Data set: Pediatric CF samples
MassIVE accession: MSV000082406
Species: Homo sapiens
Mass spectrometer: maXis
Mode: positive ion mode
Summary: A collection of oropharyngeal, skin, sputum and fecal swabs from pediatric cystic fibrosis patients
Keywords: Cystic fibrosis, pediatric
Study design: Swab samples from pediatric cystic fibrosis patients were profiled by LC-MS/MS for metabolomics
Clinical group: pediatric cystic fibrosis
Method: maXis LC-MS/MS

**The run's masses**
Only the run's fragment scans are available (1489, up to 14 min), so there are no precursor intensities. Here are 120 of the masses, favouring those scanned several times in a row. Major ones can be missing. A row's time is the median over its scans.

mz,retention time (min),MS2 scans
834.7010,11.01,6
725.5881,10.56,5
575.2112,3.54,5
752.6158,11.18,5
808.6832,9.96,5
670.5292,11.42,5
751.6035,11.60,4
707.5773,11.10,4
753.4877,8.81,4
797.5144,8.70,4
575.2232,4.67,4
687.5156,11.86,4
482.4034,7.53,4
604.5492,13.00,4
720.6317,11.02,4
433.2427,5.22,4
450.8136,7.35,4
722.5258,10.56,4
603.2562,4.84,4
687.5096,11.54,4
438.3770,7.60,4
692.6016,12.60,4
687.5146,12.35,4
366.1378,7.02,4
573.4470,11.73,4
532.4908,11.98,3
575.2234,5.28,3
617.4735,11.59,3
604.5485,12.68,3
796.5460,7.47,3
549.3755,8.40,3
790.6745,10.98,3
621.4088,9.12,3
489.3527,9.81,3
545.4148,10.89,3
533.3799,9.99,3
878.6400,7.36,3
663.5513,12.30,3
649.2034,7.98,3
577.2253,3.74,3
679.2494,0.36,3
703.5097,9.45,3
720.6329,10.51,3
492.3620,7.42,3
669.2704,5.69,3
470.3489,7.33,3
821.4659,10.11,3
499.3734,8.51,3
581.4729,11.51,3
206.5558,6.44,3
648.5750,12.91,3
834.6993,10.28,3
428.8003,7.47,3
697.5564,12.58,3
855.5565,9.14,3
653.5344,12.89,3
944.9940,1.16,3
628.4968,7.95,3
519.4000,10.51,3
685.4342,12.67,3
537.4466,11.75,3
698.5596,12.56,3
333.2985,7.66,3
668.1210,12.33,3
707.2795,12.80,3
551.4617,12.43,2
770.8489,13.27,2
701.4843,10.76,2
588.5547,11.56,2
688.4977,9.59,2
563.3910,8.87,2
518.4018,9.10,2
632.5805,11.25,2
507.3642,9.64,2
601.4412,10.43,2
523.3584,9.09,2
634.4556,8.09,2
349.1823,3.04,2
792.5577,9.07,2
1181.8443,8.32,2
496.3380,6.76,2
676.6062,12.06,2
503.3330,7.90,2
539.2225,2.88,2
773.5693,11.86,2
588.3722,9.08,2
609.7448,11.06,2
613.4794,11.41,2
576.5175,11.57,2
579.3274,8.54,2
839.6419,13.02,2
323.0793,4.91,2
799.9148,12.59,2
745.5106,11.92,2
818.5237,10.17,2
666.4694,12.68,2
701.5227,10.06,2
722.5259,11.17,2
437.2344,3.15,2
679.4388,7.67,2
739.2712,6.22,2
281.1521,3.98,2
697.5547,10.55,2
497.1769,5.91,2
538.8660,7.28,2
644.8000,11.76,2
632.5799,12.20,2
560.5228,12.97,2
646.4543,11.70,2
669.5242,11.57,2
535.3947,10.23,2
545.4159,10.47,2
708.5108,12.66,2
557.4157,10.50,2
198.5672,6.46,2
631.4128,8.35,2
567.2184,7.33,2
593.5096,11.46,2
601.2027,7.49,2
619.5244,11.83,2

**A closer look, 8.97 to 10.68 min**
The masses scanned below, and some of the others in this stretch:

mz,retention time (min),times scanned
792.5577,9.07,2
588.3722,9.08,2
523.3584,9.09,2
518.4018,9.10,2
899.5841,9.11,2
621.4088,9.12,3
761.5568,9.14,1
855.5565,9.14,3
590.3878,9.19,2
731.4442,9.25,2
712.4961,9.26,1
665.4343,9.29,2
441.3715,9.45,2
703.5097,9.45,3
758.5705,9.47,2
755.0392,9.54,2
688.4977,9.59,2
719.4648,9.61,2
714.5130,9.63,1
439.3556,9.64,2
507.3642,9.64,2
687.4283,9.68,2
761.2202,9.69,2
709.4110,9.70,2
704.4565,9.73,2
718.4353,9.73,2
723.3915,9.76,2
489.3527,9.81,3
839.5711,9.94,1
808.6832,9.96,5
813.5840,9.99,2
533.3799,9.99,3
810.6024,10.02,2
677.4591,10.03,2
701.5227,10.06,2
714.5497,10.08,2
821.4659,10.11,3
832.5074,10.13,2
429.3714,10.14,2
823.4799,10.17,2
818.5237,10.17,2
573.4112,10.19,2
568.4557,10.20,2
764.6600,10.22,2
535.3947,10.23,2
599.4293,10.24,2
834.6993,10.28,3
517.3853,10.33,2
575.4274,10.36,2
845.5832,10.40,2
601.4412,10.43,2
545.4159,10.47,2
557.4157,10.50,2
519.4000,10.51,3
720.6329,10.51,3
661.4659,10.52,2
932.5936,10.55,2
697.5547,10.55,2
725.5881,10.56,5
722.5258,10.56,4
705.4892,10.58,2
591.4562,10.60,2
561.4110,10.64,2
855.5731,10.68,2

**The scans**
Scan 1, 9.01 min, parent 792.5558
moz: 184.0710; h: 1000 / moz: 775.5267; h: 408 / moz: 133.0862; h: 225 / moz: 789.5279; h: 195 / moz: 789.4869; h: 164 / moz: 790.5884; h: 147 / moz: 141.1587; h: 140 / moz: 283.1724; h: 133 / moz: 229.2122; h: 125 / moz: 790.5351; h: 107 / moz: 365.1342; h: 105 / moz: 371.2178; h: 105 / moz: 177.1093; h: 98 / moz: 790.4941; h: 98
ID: Losses from the precursor: NH3 to 775.5267. By mass alone: 133.0862 C6H13O3+. Possible markers: 133.0862 (polyethylene glycol unit). Formula: undetermined. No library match.

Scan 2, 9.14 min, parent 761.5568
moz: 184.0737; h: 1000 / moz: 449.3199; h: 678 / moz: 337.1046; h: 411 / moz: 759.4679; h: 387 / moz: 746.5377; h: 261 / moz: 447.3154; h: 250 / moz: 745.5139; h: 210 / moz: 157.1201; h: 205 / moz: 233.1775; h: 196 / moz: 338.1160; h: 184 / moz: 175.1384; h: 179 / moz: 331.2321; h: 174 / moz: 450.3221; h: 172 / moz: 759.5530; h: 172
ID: Tentatively the lipid SM 39:6;O3 (C44H79N2O7P, [M+H-H2O]+).

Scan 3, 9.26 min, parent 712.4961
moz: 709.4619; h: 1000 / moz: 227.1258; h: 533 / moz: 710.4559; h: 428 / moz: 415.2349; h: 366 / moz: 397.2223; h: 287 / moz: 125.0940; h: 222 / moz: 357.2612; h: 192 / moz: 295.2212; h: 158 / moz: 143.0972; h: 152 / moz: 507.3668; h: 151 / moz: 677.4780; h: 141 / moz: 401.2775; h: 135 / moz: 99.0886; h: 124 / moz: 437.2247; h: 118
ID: Ion formula probably C39H70NO10+. The call may need more than this one scan.

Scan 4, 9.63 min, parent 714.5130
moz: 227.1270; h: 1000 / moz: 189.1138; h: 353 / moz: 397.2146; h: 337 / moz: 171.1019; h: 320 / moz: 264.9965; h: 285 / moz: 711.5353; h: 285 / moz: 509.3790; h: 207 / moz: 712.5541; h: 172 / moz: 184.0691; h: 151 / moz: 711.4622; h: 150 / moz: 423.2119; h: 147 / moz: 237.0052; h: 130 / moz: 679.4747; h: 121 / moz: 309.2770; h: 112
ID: Losses from the precursor: H2O + NH3 to 679.4747. By mass alone: 171.1019 C9H15O3+. Formula: undetermined. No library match.

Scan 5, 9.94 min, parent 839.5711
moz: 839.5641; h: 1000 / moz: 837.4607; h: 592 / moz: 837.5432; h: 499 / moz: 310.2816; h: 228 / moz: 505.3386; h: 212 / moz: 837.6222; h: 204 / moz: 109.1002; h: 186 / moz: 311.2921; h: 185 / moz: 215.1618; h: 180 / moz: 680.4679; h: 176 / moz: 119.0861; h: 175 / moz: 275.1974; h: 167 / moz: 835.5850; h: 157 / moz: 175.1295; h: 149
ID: By mass alone: 109.1002 C8H13+. Formula: undetermined. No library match.

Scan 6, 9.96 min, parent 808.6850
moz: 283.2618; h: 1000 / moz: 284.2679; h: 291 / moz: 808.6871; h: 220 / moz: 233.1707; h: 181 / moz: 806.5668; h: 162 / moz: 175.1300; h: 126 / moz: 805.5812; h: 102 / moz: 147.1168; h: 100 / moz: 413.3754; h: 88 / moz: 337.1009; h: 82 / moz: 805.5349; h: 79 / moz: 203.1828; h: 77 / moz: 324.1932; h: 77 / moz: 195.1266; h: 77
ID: Tentatively CCCCCCCCCCCCCCCC(=O)OCCOCCOCCOCCOCCOCCOCCOCCOCCCCCCCCCCCCC or a related isomer (C45H90O10, [M+NH4]+). This scan alone may not settle the call.
Peak formulas, by exact mass:
808.6871: C45H94NO10+ precursor
413.3754: C29H49O+
283.2618: C18H35O2+
147.1168: C11H15+

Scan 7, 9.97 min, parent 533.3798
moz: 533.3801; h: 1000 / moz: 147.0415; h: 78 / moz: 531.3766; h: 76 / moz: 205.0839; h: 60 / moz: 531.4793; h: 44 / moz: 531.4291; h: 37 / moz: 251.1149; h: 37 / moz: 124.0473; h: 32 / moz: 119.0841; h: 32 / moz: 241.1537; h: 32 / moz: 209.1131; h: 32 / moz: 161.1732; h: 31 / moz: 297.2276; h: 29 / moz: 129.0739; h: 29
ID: Ion formula probably C30H54NaO6+. Another ion of the same compound would help confirm this.

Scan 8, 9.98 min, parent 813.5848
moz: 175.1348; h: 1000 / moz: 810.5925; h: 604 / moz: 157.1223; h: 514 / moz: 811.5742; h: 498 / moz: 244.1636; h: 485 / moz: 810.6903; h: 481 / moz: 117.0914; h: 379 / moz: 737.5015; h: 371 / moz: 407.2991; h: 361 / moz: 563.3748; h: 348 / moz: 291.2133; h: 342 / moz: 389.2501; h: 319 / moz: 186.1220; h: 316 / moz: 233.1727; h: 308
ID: By mass alone: 157.1223 C9H17O2+, 117.0914 C6H13O2+. Formula: undetermined. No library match.

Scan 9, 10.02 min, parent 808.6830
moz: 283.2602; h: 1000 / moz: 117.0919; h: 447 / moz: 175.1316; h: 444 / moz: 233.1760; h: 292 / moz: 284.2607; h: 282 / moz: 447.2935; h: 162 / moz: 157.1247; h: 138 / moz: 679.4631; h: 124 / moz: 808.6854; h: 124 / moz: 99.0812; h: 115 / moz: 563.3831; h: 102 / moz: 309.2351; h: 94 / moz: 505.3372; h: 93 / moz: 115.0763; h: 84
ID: Ion formula probably C45H94NO10+. This scan alone may not settle the call.

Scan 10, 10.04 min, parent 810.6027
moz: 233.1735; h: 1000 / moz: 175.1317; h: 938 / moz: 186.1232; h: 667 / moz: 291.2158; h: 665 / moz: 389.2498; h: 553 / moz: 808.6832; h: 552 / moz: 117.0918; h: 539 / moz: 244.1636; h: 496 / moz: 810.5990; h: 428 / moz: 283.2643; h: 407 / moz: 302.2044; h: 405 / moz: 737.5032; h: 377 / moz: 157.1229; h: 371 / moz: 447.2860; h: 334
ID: Ion formula probably C46H85NO8P+. This scan alone may not settle the call.

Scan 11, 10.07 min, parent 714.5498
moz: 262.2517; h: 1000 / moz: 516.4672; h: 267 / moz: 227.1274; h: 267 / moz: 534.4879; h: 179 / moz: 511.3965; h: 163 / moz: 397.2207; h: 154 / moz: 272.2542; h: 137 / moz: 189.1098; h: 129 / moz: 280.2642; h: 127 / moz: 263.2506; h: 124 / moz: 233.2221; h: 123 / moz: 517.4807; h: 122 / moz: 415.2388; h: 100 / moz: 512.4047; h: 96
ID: Likely the lipid HexCer 34:2;O3 (C40H75NO9, [M+H]+).
Peak formulas, by exact mass:
534.4879: C34H64NO3+ loss of C6H12O6
517.4807: C31H65O5+ loss of C9H11NO4
516.4672: C38H60+•
511.3965: C30H55O6+
280.2642: C18H34NO+
262.2517: C18H32N+
227.1274: C12H19O4+

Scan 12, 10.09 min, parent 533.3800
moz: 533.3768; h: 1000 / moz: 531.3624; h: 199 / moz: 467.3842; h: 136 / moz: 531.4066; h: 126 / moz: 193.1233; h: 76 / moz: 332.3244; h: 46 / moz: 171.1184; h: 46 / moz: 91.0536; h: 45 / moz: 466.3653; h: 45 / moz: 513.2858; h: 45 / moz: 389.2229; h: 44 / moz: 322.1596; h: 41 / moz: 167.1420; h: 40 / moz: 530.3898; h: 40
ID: By mass alone: 91.0536 C7H7+. Possible markers: 91.0536 (benzyl or tropylium). Formula: undetermined. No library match.

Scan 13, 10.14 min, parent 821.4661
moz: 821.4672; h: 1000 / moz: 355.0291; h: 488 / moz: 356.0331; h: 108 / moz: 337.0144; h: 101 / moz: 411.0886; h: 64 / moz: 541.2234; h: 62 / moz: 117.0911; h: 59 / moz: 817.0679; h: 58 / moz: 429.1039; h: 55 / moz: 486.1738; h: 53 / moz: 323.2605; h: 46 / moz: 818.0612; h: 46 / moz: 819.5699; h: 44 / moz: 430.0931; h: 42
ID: Ion formula probably C42H70NaO14+. This scan alone may not settle the call.
Peak formulas, by exact mass:
821.4672: C42H70NaO14+ precursor
541.2234: C24H38NaO12+
486.1738: C22H30O12+•
411.0886: C16H20NaO11+
355.0291: C14H11O11+
337.0144: C12H10NaO10+
117.0911: C6H13O2+

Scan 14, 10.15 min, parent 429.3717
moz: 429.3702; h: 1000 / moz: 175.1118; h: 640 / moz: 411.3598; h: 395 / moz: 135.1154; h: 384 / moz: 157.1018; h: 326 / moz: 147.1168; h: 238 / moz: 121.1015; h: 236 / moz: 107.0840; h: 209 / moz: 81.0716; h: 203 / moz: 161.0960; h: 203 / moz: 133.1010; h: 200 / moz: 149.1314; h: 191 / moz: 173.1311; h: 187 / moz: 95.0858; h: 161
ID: Tentatively CCC(CCC(C)C1CCC2C3C(=O)C=C4CC(O)CCC4(C)C3CCC12C)C(C)C or a related isomer (C29H48O2, [M+H]+). Class: Steroids and steroid derivatives.
Possible structures for C29H48O2 [M+H]+ (probability):
24% CCC(CCC(C)C1CCC2C3C(=O)C=C4CC(O)CCC4(C)C3CCC12C)C(C)C
10% 6alpha-hydroxystigmast-4-en-3-one, CCC(CCC(C)C1CCC2C3CC(O)C4=CC(=O)CCC4(C)C3CCC12C)C(C)C
5% CCC(CCC(C)C1CCC2C3C(C=O)=C4CC(O)CCC4(C)C3CCC12C)C(C)C
61% other
Peak formulas, by exact mass:
429.3702: C29H49O2+ precursor
411.3598: C29H47O+ loss of H2O
175.1118: C12H15O+
173.1311: C13H17+
161.0960: C11H13O+
149.1314: C11H17+
147.1168: C11H15+
135.1154: C10H15+
133.1010: C10H13+
121.1015: C9H13+
95.0858: C7H11+

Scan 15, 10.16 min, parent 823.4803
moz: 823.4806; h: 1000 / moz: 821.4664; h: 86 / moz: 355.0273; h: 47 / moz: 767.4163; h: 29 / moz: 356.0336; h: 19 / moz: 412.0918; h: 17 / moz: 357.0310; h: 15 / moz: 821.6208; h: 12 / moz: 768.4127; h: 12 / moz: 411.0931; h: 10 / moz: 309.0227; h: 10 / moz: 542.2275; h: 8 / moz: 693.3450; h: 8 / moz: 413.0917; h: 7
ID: Ion formula probably C42H72NaO14+. This scan alone may not settle the call.

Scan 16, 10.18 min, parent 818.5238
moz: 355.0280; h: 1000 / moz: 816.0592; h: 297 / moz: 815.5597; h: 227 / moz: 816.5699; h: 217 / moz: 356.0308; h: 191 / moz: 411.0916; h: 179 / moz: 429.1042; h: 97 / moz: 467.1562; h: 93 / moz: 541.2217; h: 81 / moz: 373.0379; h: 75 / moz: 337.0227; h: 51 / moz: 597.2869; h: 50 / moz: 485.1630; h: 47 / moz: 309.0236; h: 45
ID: Ion formula probably C42H76NO14+. Another ion of the same compound would help confirm this.
Peak formulas, by exact mass:
411.0916: C18H19O11+
373.0379: C14H13O12+
355.0280: C14H11O11+
309.0236: C13H9O9+

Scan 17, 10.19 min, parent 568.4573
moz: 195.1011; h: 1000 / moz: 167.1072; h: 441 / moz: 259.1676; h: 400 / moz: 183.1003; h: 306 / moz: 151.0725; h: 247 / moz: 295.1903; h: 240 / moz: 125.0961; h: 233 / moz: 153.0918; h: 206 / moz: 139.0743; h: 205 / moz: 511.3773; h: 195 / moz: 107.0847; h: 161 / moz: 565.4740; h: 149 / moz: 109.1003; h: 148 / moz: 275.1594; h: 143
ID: C33H62NO6+; most likely C33H58O6 as [M+NH4]+. No structure assigned. This scan alone may not settle the call.
Peak formulas, by exact mass:
295.1903: C17H27O4+
259.1676: C17H23O2+
195.1011: C11H15O3+
183.1003: C10H15O3+
139.0743: C8H11O2+
125.0961: C8H13O+
109.1003: C8H13+
107.0847: C8H11+

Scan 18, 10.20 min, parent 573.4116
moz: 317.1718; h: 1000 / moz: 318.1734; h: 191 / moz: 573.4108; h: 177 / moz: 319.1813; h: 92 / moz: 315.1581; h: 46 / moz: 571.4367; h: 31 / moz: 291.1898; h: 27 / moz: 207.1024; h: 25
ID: Elutes with scan 17, and the two masses fit one molecule, C33H58O6, as [M+NH4]+ there and [M+Na]+ here. That would make the ion C33H58NaO6+.
Peak formulas, by exact mass:
573.4108: C33H58NaO6+ precursor
317.1718: C17H26NaO4+

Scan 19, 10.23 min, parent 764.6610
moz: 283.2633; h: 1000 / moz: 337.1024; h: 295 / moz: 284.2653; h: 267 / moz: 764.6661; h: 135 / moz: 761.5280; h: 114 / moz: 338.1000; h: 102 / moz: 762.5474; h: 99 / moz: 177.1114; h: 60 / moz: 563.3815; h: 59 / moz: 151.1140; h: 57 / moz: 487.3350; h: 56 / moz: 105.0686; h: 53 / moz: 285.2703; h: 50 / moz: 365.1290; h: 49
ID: Ion formula probably C43H90NO9+. This scan alone may not settle the call.
Possible structures for C43H86O9 [M+NH4]+ (probability):
34% CCCCCCCCCCCCCCCC(=O)OCCOCCOCCOCCOCCOCCOCCOCCCCCCCCCCCCC
66% other
Peak formulas, by exact mass:
764.6661: C43H90NO9+ precursor
283.2633: C18H35O2+
105.0686: C8H9+

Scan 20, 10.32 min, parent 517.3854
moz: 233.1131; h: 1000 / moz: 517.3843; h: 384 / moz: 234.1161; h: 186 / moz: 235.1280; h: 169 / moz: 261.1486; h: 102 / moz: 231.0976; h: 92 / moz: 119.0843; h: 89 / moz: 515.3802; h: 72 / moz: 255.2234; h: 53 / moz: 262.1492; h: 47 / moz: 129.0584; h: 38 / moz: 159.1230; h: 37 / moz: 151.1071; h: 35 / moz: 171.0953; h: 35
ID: Ion formula probably C30H54NaO5+. Another ion of the same compound would help confirm this.
Peak formulas, by exact mass:
261.1486: C16H21O3+
233.1131: C12H18NaO3+
231.0976: C12H16NaO3+
119.0843: C9H11+

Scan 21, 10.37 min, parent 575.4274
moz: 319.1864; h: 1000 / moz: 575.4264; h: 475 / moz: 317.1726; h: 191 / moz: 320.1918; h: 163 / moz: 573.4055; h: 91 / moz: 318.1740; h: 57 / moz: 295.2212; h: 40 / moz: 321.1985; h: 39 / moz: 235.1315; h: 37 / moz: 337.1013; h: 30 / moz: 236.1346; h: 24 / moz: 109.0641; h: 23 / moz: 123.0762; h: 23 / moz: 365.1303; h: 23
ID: Ion formula probably C33H60NaO6+.
Peak formulas, by exact mass:
575.4264: C33H60NaO6+ precursor
319.1864: C17H28NaO4+
317.1726: C17H26NaO4+

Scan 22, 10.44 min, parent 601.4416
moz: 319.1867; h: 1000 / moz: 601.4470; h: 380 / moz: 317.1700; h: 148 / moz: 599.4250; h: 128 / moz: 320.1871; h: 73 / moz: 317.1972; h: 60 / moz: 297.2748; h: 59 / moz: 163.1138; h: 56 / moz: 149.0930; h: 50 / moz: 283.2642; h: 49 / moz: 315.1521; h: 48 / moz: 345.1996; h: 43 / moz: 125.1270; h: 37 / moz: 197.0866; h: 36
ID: Ion formula probably C37H61O6+. This scan alone may not settle the call. Much of the strong signal is not assigned to this ion.

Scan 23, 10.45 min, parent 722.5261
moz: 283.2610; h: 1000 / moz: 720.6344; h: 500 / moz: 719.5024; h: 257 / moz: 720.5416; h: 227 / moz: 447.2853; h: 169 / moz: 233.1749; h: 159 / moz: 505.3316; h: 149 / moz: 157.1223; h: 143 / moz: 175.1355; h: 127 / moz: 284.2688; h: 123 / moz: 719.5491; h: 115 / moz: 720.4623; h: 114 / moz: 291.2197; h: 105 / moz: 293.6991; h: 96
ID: By mass alone: 157.1223 C9H17O2+. Formula: undetermined. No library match.

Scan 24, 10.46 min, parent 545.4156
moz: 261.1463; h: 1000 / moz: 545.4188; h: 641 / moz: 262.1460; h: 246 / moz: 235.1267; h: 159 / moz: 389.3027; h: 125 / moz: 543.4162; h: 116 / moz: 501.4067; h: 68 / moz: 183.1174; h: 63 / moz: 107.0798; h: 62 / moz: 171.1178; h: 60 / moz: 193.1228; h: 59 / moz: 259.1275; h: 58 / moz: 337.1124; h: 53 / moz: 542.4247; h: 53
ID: C32H58NaO5+; most likely C32H58O5 as [M+Na]+. No structure assigned. This scan alone may not settle the call.
Peak formulas, by exact mass:
545.4188: C32H58NaO5+ precursor
261.1463: C14H22NaO3+
193.1228: C12H17O2+

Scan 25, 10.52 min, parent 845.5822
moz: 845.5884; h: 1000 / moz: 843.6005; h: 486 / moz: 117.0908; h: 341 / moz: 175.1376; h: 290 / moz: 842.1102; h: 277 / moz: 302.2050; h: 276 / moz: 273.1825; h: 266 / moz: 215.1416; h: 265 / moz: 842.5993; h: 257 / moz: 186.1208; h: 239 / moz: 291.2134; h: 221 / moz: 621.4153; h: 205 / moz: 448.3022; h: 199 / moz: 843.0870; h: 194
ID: By mass alone: 117.0908 C6H13O2+. Formula: undetermined. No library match.

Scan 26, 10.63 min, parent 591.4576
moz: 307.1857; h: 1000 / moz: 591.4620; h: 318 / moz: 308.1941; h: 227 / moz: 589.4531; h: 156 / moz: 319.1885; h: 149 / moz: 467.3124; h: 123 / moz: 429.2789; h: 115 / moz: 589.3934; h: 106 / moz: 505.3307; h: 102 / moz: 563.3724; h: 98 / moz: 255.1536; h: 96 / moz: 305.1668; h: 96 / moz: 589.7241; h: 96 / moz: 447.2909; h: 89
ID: Ion formula probably C34H64NaO6+.
Peak formulas, by exact mass:
591.4620: C34H64NaO6+ precursor
307.1857: C16H28NaO4+

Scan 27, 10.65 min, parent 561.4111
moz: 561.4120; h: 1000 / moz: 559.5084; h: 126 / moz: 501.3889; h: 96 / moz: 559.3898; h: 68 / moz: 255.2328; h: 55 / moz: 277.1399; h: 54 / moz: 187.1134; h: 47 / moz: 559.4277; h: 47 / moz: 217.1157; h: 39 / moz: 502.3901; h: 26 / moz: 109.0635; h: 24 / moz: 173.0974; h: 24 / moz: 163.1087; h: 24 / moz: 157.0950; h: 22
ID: Ion formula probably C34H57O6+. This scan alone may not settle the call.

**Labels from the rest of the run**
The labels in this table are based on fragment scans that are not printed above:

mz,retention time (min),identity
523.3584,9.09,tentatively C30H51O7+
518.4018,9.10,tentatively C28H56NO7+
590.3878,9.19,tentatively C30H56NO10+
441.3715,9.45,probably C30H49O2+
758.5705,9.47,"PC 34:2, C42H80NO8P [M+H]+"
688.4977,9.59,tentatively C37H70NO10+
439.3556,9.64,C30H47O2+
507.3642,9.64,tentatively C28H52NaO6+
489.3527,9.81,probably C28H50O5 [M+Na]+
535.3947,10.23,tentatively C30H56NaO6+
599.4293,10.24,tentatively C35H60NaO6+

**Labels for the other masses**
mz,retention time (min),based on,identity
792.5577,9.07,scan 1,unassigned
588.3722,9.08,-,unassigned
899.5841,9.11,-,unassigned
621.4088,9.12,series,"likely an ethoxylated polymer, in a series 44.026 Da apart in neutral mass"
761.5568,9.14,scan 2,"tentatively SM 39:6;O3, C44H79N2O7P [M+H-H2O]+"
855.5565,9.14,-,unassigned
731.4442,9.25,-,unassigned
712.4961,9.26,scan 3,tentatively C39H70NO10+
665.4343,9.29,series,"likely an ethoxylated polymer, in a series 44.026 Da apart in neutral mass"
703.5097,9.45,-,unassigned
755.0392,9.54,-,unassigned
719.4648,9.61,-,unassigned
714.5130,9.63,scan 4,unassigned
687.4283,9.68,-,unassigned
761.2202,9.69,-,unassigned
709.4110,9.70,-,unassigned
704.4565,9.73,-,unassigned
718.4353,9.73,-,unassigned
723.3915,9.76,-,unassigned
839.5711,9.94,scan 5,unassigned
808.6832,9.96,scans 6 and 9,"tentatively CCCCCCCCCCCCCCCC(=O)OCCOCCOCCOCCOCCOCCOCCOCCOCCCCCCCCCCCCC or an isomer, C45H90O10 [M+NH4]+, usually a lab contaminant"
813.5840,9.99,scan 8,unassigned
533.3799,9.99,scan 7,tentatively C30H54NaO6+
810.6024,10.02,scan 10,tentatively C46H85NO8P+
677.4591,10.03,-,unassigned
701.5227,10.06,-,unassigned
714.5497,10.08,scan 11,"likely HexCer 34:2;O3, C40H75NO9 [M+H]+"
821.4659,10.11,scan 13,tentatively C42H70NaO14+
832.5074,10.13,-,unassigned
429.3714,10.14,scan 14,"tentatively CCC(CCC(C)C1CCC2C3C(=O)C=C4CC(O)CCC4(C)C3CCC12C)C(C)C or an isomer, C29H48O2 [M+H]+"
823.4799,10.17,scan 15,tentatively C42H72NaO14+
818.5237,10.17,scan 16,tentatively C42H76NO14+
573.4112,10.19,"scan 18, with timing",probably [M+Na]+ of the molecule that gives 568.4557 (C33H58O6)
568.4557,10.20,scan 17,probably C33H58O6 [M+NH4]+
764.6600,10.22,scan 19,"tentatively C43H90NO9+, in a PEG-type series, so probably a contaminant"
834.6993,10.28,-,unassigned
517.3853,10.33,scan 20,tentatively C30H54NaO5+
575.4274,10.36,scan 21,tentatively C33H60NaO6+
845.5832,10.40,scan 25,unassigned
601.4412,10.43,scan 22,tentatively C37H61O6+ (the spectrum may be mixed)
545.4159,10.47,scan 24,probably C32H58O5 [M+Na]+
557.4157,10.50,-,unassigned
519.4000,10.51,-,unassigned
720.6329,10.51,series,"likely an ethoxylated polymer, in a series 44.026 Da apart in neutral mass"
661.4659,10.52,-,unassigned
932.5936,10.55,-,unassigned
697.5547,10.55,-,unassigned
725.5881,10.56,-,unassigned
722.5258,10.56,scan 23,unassigned
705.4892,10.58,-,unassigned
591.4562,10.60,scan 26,tentatively C34H64NaO6+
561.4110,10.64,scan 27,tentatively C34H57O6+
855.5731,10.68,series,"likely an ethoxylated polymer, in a series 44.026 Da apart in neutral mass"

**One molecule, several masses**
- At 10.20 min, 2 masses probably come from one molecule, C33H58O6: 568.4557 [M+NH4]+ and 573.4112 [M+Na]+.